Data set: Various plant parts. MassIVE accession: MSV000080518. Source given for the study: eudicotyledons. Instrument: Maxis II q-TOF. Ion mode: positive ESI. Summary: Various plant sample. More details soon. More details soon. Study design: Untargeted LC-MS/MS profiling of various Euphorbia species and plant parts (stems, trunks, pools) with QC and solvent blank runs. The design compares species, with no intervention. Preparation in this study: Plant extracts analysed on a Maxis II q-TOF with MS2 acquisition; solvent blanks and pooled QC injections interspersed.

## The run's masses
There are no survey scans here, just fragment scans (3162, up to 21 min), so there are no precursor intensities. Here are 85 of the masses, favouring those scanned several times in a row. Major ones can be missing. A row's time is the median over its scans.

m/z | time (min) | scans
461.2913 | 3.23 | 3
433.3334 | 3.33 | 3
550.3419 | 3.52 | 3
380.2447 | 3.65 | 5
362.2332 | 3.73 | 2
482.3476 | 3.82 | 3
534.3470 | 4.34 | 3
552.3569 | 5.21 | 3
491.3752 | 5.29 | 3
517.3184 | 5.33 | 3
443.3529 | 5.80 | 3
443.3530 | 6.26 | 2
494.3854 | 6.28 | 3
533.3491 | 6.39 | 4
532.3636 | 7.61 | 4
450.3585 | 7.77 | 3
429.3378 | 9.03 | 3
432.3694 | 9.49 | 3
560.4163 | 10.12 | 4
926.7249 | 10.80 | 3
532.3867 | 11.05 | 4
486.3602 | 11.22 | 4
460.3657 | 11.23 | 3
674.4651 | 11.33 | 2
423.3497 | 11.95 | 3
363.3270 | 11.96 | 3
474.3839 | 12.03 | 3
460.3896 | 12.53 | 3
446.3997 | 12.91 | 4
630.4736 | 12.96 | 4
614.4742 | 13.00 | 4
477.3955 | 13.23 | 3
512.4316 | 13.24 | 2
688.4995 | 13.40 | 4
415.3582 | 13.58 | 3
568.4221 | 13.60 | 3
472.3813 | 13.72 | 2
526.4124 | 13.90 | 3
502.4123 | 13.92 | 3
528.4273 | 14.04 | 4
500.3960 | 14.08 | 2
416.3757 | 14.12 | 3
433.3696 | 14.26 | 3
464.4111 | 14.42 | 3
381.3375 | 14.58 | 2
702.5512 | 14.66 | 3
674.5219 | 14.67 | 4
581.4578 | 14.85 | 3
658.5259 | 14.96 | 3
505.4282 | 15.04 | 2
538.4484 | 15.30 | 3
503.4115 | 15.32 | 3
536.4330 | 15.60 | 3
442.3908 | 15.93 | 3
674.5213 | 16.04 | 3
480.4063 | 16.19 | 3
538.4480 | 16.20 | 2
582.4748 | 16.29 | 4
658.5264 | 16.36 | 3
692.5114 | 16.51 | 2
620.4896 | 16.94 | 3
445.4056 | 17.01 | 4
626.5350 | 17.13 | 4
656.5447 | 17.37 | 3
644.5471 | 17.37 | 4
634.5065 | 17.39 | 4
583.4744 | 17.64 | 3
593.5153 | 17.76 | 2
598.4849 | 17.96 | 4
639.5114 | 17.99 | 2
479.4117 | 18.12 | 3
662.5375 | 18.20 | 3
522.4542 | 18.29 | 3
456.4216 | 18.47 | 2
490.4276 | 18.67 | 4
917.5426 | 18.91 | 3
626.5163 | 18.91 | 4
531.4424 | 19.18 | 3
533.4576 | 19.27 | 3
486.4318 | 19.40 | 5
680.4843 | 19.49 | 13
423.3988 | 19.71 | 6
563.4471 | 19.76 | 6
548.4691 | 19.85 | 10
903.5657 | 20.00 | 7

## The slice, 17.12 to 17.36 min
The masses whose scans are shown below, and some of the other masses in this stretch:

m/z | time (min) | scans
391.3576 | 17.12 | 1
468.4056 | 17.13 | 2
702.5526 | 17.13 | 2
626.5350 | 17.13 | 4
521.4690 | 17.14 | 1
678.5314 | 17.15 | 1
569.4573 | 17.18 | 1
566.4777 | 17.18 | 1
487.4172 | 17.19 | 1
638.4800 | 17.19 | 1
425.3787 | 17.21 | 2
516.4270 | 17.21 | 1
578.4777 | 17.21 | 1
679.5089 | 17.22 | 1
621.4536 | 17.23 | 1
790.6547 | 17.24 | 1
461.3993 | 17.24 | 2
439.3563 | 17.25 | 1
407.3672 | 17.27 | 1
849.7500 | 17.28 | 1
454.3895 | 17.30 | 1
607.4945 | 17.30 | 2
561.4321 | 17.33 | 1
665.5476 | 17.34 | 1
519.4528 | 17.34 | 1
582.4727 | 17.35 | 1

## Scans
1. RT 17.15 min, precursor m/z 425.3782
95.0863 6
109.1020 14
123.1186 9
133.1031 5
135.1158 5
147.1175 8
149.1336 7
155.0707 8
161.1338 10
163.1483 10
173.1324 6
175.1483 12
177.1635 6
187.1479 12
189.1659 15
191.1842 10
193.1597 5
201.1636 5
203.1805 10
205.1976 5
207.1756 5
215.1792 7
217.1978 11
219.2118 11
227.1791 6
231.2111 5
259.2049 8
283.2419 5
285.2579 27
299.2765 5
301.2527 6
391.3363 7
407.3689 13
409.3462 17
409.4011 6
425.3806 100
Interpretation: The ion is C30H49O+. (p = 1.00).
Peak formulas, by exact mass: 95.0863: C7H11+ | 109.1020: C8H13+ | 173.1324: C13H17+ | 177.1635: C13H21+ | 187.1479: C14H19+ | 193.1597: C13H21O+ | 201.1636: C15H21+ | 203.1805: C15H23+ | 207.1756: C14H23O+ | 215.1792: C16H23+ | 219.2118: C16H27+ | 227.1791: C17H23+ | 231.2111: C17H27+ | 283.2419: C21H31+ | 285.2579: C21H33+ | 299.2765: C22H35+ | 301.2527: C21H33O+ | 391.3363: C29H43+ | 407.3689: C30H47+ | 409.3462: C29H45O+ | 425.3806: precursor

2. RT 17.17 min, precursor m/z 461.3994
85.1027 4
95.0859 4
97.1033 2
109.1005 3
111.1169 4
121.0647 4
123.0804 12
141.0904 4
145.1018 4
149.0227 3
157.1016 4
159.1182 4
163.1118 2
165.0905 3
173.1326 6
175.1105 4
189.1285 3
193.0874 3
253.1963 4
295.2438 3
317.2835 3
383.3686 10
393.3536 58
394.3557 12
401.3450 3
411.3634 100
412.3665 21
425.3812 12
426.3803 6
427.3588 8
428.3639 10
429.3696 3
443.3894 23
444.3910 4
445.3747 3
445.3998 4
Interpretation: The ion is C30H53O3+. (p = 1.00). Class: Steroids and steroid derivatives.
Peak formulas, by exact mass: 95.0859: C7H11+ | 123.0804: C8H11O+ | 157.1016: C12H13+ | 173.1326: C13H17+ | 383.3686: C28H47+ | 393.3536: C29H45+ | 411.3634: C29H47O+ | 425.3812: C30H49O+ | 427.3588: C29H47O2+ | 443.3894: C30H51O2+

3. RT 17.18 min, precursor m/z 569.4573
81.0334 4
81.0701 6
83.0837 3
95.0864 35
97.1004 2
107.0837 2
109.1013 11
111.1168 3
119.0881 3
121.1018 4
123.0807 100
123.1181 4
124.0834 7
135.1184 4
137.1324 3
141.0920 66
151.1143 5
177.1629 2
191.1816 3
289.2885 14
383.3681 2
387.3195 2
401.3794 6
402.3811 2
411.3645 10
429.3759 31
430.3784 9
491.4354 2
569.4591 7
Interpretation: Small ions: 141.0920 C8H13O2+, 109.1013 C8H13+, 95.0864 C7H11+, 81.0701 C6H9+. No confident formula. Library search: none.

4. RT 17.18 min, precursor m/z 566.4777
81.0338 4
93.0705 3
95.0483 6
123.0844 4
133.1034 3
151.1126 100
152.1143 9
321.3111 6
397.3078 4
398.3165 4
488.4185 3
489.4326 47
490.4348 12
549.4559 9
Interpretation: Best ion formula, uncertain: C34H64NO5+. (p = 0.62).
Peak formulas, by exact mass: 151.1126: C10H15O+ | 489.4326: C32H57O3+ | 549.4559: C34H61O5+

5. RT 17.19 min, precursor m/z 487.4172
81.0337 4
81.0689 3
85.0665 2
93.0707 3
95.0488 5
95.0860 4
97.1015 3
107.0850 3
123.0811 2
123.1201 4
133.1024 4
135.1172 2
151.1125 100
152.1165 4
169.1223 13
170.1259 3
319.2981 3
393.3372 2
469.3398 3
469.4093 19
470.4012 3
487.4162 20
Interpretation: Precursor loses H2O to 469.4093. Ranked ion formulas (unconfirmed): C32H55O3+ 0.90. If right, neutral C32H54O3, [M+H]+. If C32H55O3+: fragment formulas: 169.1223 C10H17O2+, 151.1125 C10H15O+, 95.0488 C6H7O+. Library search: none.

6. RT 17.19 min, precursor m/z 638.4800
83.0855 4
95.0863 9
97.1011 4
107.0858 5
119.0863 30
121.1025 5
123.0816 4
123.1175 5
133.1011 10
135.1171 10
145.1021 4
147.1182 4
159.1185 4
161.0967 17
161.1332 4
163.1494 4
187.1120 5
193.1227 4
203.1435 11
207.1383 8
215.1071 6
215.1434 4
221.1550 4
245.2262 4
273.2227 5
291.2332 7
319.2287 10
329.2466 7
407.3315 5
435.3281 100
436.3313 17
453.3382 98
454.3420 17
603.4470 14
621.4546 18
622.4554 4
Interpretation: C40H64NO5+; most likely C40H60O5 as [M+NH4]+. No structure assigned. (p = 0.99).
Peak formulas, by exact mass: 95.0863: C7H11+ | 97.1011: C7H13+ | 107.0858: C8H11+ | 119.0863: C9H11+ | 123.0816: C8H11O+ | 161.0967: C11H13O+ | 187.1120: C13H15O+ | 203.1435: C14H19O+ | 207.1383: C13H19O2+ | 215.1071: C14H15O2+ | 221.1550: C14H21O2+ | 273.2227: C19H29O+ | 291.2332: C19H31O2+ | 319.2287: C20H31O3+ | 329.2466: C22H33O2+ | 407.3315: C29H43O+ | 435.3281: C30H43O2+ | 453.3382: C30H45O3+ | 603.4470: C40H59O4+ | 621.4546: C40H61O5+

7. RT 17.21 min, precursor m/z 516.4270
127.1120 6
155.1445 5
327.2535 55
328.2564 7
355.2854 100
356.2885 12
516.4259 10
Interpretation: C29H58NO6+; most likely C29H54O6 as [M+NH4]+. No structure assigned. (p = 0.99). Class: Glycerolipids.
Peak formulas, by exact mass: 127.1120: C8H15O+ | 155.1445: C10H19O+ | 327.2535: C19H35O4+ | 355.2854: C21H39O4+ | 516.4259: precursor

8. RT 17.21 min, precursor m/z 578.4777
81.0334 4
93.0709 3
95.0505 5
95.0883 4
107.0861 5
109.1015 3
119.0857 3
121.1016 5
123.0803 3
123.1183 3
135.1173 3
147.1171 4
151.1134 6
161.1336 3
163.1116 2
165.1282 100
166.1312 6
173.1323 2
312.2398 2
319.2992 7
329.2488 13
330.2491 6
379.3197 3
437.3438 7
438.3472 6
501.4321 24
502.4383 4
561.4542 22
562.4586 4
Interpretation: Best ion formula, uncertain: C35H64NO5+. (p = 0.87).
Peak formulas, by exact mass: 95.0505: C6H7O+ | 107.0861: C8H11+ | 151.1134: C10H15O+ | 165.1282: C11H17O+ | 319.2992: C22H39O+ | 501.4321: C33H57O3+ | 561.4542: C35H61O5+

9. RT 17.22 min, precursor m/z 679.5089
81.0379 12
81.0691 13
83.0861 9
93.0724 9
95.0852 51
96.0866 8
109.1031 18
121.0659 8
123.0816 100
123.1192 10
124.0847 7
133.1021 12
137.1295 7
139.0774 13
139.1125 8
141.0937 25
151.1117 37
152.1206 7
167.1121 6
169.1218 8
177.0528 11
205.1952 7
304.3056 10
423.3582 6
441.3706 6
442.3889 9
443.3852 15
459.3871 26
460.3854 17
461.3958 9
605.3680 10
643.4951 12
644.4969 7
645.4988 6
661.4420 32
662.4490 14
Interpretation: Best ion formula, uncertain: C42H67N2O5+. This ion alone may not settle the call. (p = 0.63).
Peak formulas, by exact mass: 81.0691: C6H9+ | 83.0861: C6H11+ | 95.0852: C7H11+ | 121.0659: C8H9O+ | 123.0816: C8H11O+ | 139.1125: C9H15O+ | 151.1117: C10H15O+ | 169.1218: C10H17O2+ | 205.1952: C15H25+ | 423.3582: C25H47N2O3+ | 441.3706: C25H49N2O4+ | 442.3889: C26H52NO4+ | 443.3852: C25H51N2O4+ | 459.3871: C30H51O3+ | 460.3854: C32H48N2+• | 461.3958: C25H53N2O5+

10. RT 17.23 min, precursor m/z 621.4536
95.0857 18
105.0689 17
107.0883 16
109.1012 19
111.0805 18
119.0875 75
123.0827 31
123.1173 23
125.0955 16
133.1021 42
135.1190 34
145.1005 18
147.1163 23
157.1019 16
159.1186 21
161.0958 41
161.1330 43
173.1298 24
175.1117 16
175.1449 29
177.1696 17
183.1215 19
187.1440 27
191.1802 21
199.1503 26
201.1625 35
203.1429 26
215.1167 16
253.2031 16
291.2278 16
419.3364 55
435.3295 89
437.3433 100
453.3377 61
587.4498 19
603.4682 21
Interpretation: Elutes with scan 6, and the two masses fit one molecule, C40H60O5, as [M+NH4]+ there and [M+H]+ here. The ion is then C40H61O5+.

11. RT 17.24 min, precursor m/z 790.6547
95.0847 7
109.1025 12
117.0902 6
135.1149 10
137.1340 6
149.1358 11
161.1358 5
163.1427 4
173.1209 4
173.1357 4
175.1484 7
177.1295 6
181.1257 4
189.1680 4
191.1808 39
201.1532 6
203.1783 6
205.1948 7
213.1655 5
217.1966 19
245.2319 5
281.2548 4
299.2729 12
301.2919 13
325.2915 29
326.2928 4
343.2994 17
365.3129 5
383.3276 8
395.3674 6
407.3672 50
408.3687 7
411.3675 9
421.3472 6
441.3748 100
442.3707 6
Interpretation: Small ions: 137.1340 C10H17+, 109.1025 C8H13+. No confident formula. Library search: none.

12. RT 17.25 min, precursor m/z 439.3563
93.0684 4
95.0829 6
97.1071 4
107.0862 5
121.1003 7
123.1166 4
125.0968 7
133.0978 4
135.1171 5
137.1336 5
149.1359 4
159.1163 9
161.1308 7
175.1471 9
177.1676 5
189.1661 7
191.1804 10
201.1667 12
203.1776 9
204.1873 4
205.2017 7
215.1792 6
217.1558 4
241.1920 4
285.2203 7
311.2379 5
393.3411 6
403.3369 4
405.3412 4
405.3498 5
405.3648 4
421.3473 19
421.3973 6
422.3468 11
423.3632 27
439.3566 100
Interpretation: The ion is C30H47O2+. A better scan would help confirm this.

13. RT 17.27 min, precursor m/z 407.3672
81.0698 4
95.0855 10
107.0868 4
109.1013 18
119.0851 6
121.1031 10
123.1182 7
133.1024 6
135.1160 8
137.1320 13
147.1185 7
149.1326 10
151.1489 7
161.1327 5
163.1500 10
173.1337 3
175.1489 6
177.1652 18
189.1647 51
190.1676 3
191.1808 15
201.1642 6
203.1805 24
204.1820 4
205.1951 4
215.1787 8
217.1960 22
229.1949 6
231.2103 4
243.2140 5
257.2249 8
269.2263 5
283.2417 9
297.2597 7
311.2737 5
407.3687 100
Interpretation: The ion is C30H47+. Possibly formed in the source. (p = 0.96).
Peak formulas, by exact mass: 81.0698: C6H9+ | 95.0855: C7H11+ | 107.0868: C8H11+ | 109.1013: C8H13+ | 119.0851: C9H11+ | 137.1320: C10H17+ | 151.1489: C11H19+ | 173.1337: C13H17+ | 177.1652: C13H21+ | 189.1647: C14H21+ | 191.1808: C14H23+ | 201.1642: C15H21+ | 203.1805: C15H23+ | 205.1951: C15H25+ | 217.1960: C16H25+ | 229.1949: C17H25+ | 231.2103: C17H27+ | 269.2263: C20H29+ | 283.2417: C21H31+ | 297.2597: C22H33+ | 311.2737: C23H35+ | 407.3687: precursor

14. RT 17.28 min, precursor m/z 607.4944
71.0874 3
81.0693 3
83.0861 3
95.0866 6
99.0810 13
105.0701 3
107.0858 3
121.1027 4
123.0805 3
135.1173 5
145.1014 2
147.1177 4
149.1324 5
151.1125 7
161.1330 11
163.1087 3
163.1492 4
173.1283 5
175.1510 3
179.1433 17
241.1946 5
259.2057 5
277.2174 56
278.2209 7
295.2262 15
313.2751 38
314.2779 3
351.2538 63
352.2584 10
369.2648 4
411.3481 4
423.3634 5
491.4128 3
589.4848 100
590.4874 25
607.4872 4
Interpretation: Best ion formula, uncertain: C37H67O6+.
Peak formulas, by exact mass: 95.0866: C7H11+ | 99.0810: C6H11O+ | 151.1125: C10H15O+ | 179.1433: C12H19O+ | 241.1946: C18H25+ | 259.2057: C18H27O+ | 277.2174: C18H29O2+ | 295.2262: C18H31O3+ | 313.2751: C19H37O3+ | 351.2538: C21H35O4+ | 589.4848: C37H65O5+

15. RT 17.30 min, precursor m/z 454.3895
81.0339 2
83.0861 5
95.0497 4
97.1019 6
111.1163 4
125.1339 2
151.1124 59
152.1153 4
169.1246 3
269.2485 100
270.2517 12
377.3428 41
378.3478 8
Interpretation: Best ion formula, uncertain: C27H52NO4+. (p = 0.68).
Peak formulas, by exact mass: 83.0861: C6H11+ | 97.1019: C7H13+ | 151.1124: C10H15O+ | 269.2485: C17H33O2+ | 377.3428: C25H45O2+

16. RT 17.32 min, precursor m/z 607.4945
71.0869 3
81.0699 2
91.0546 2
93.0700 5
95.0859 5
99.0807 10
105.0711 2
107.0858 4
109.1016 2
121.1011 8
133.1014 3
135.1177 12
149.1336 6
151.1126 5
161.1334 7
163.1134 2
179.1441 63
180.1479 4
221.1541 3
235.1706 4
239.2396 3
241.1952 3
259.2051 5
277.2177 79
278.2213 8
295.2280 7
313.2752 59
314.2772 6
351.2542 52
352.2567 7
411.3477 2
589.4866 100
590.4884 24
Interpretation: Best ion formula, uncertain: C37H67O6+.
Peak formulas, by exact mass: 93.0700: C7H9+ | 95.0859: C7H11+ | 99.0807: C6H11O+ | 107.0858: C8H11+ | 151.1126: C10H15O+ | 179.1441: C12H19O+ | 235.1706: C15H23O2+ | 259.2051: C18H27O+ | 277.2177: C18H29O2+ | 295.2280: C18H31O3+ | 313.2752: C19H37O3+ | 351.2542: C21H35O4+ | 589.4866: C37H65O5+

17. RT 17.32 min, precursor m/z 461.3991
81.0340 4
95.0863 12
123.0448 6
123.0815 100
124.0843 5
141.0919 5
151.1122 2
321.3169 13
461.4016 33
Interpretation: C30H53O3+; most likely C30H52O3 as [M+H]+. No structure assigned. (p = 0.72).
Peak formulas, by exact mass: 81.0340: C5H5O+ | 95.0863: C7H11+ | 123.0448: C7H7O2+ | 123.0815: C8H11O+ | 141.0919: C8H13O2+ | 321.3169: C22H41O+ | 461.4016: precursor

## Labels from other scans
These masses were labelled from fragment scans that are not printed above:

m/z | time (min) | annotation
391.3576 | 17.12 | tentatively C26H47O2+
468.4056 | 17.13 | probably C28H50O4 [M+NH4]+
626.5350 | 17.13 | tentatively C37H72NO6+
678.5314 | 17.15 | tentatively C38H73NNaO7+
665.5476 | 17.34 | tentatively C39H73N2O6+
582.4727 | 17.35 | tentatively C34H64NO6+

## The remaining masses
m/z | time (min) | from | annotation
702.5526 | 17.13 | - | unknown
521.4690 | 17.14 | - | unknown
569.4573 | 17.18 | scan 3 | unknown
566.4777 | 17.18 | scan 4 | tentatively C34H64NO5+
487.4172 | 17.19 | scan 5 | unknown
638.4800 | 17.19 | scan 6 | probably C40H60O5 [M+NH4]+
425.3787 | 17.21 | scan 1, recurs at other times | C30H49O+ (perhaps background, or a peak's tail)
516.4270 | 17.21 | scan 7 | probably C29H54O6 [M+NH4]+
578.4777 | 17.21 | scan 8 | tentatively C35H64NO5+
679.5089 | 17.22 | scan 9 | tentatively C42H67N2O5+
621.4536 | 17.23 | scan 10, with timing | probably [M+H]+ of the molecule that gives 638.4800 (C40H60O5)
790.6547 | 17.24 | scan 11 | unknown
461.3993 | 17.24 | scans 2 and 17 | probably C30H52O3 [M+H]+
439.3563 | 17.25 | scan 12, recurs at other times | probably C30H47O2+ (perhaps background, or a peak's tail)
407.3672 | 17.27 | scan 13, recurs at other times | C30H47+ (perhaps background, or a peak's tail)
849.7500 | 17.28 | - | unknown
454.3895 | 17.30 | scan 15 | tentatively C27H52NO4+
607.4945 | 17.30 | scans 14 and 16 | tentatively C37H67O6+
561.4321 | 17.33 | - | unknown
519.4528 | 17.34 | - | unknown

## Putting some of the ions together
- At 17.19 min, 2 masses probably come from one molecule, C40H60O5: 638.4800 [M+NH4]+ and 621.4536 [M+H]+.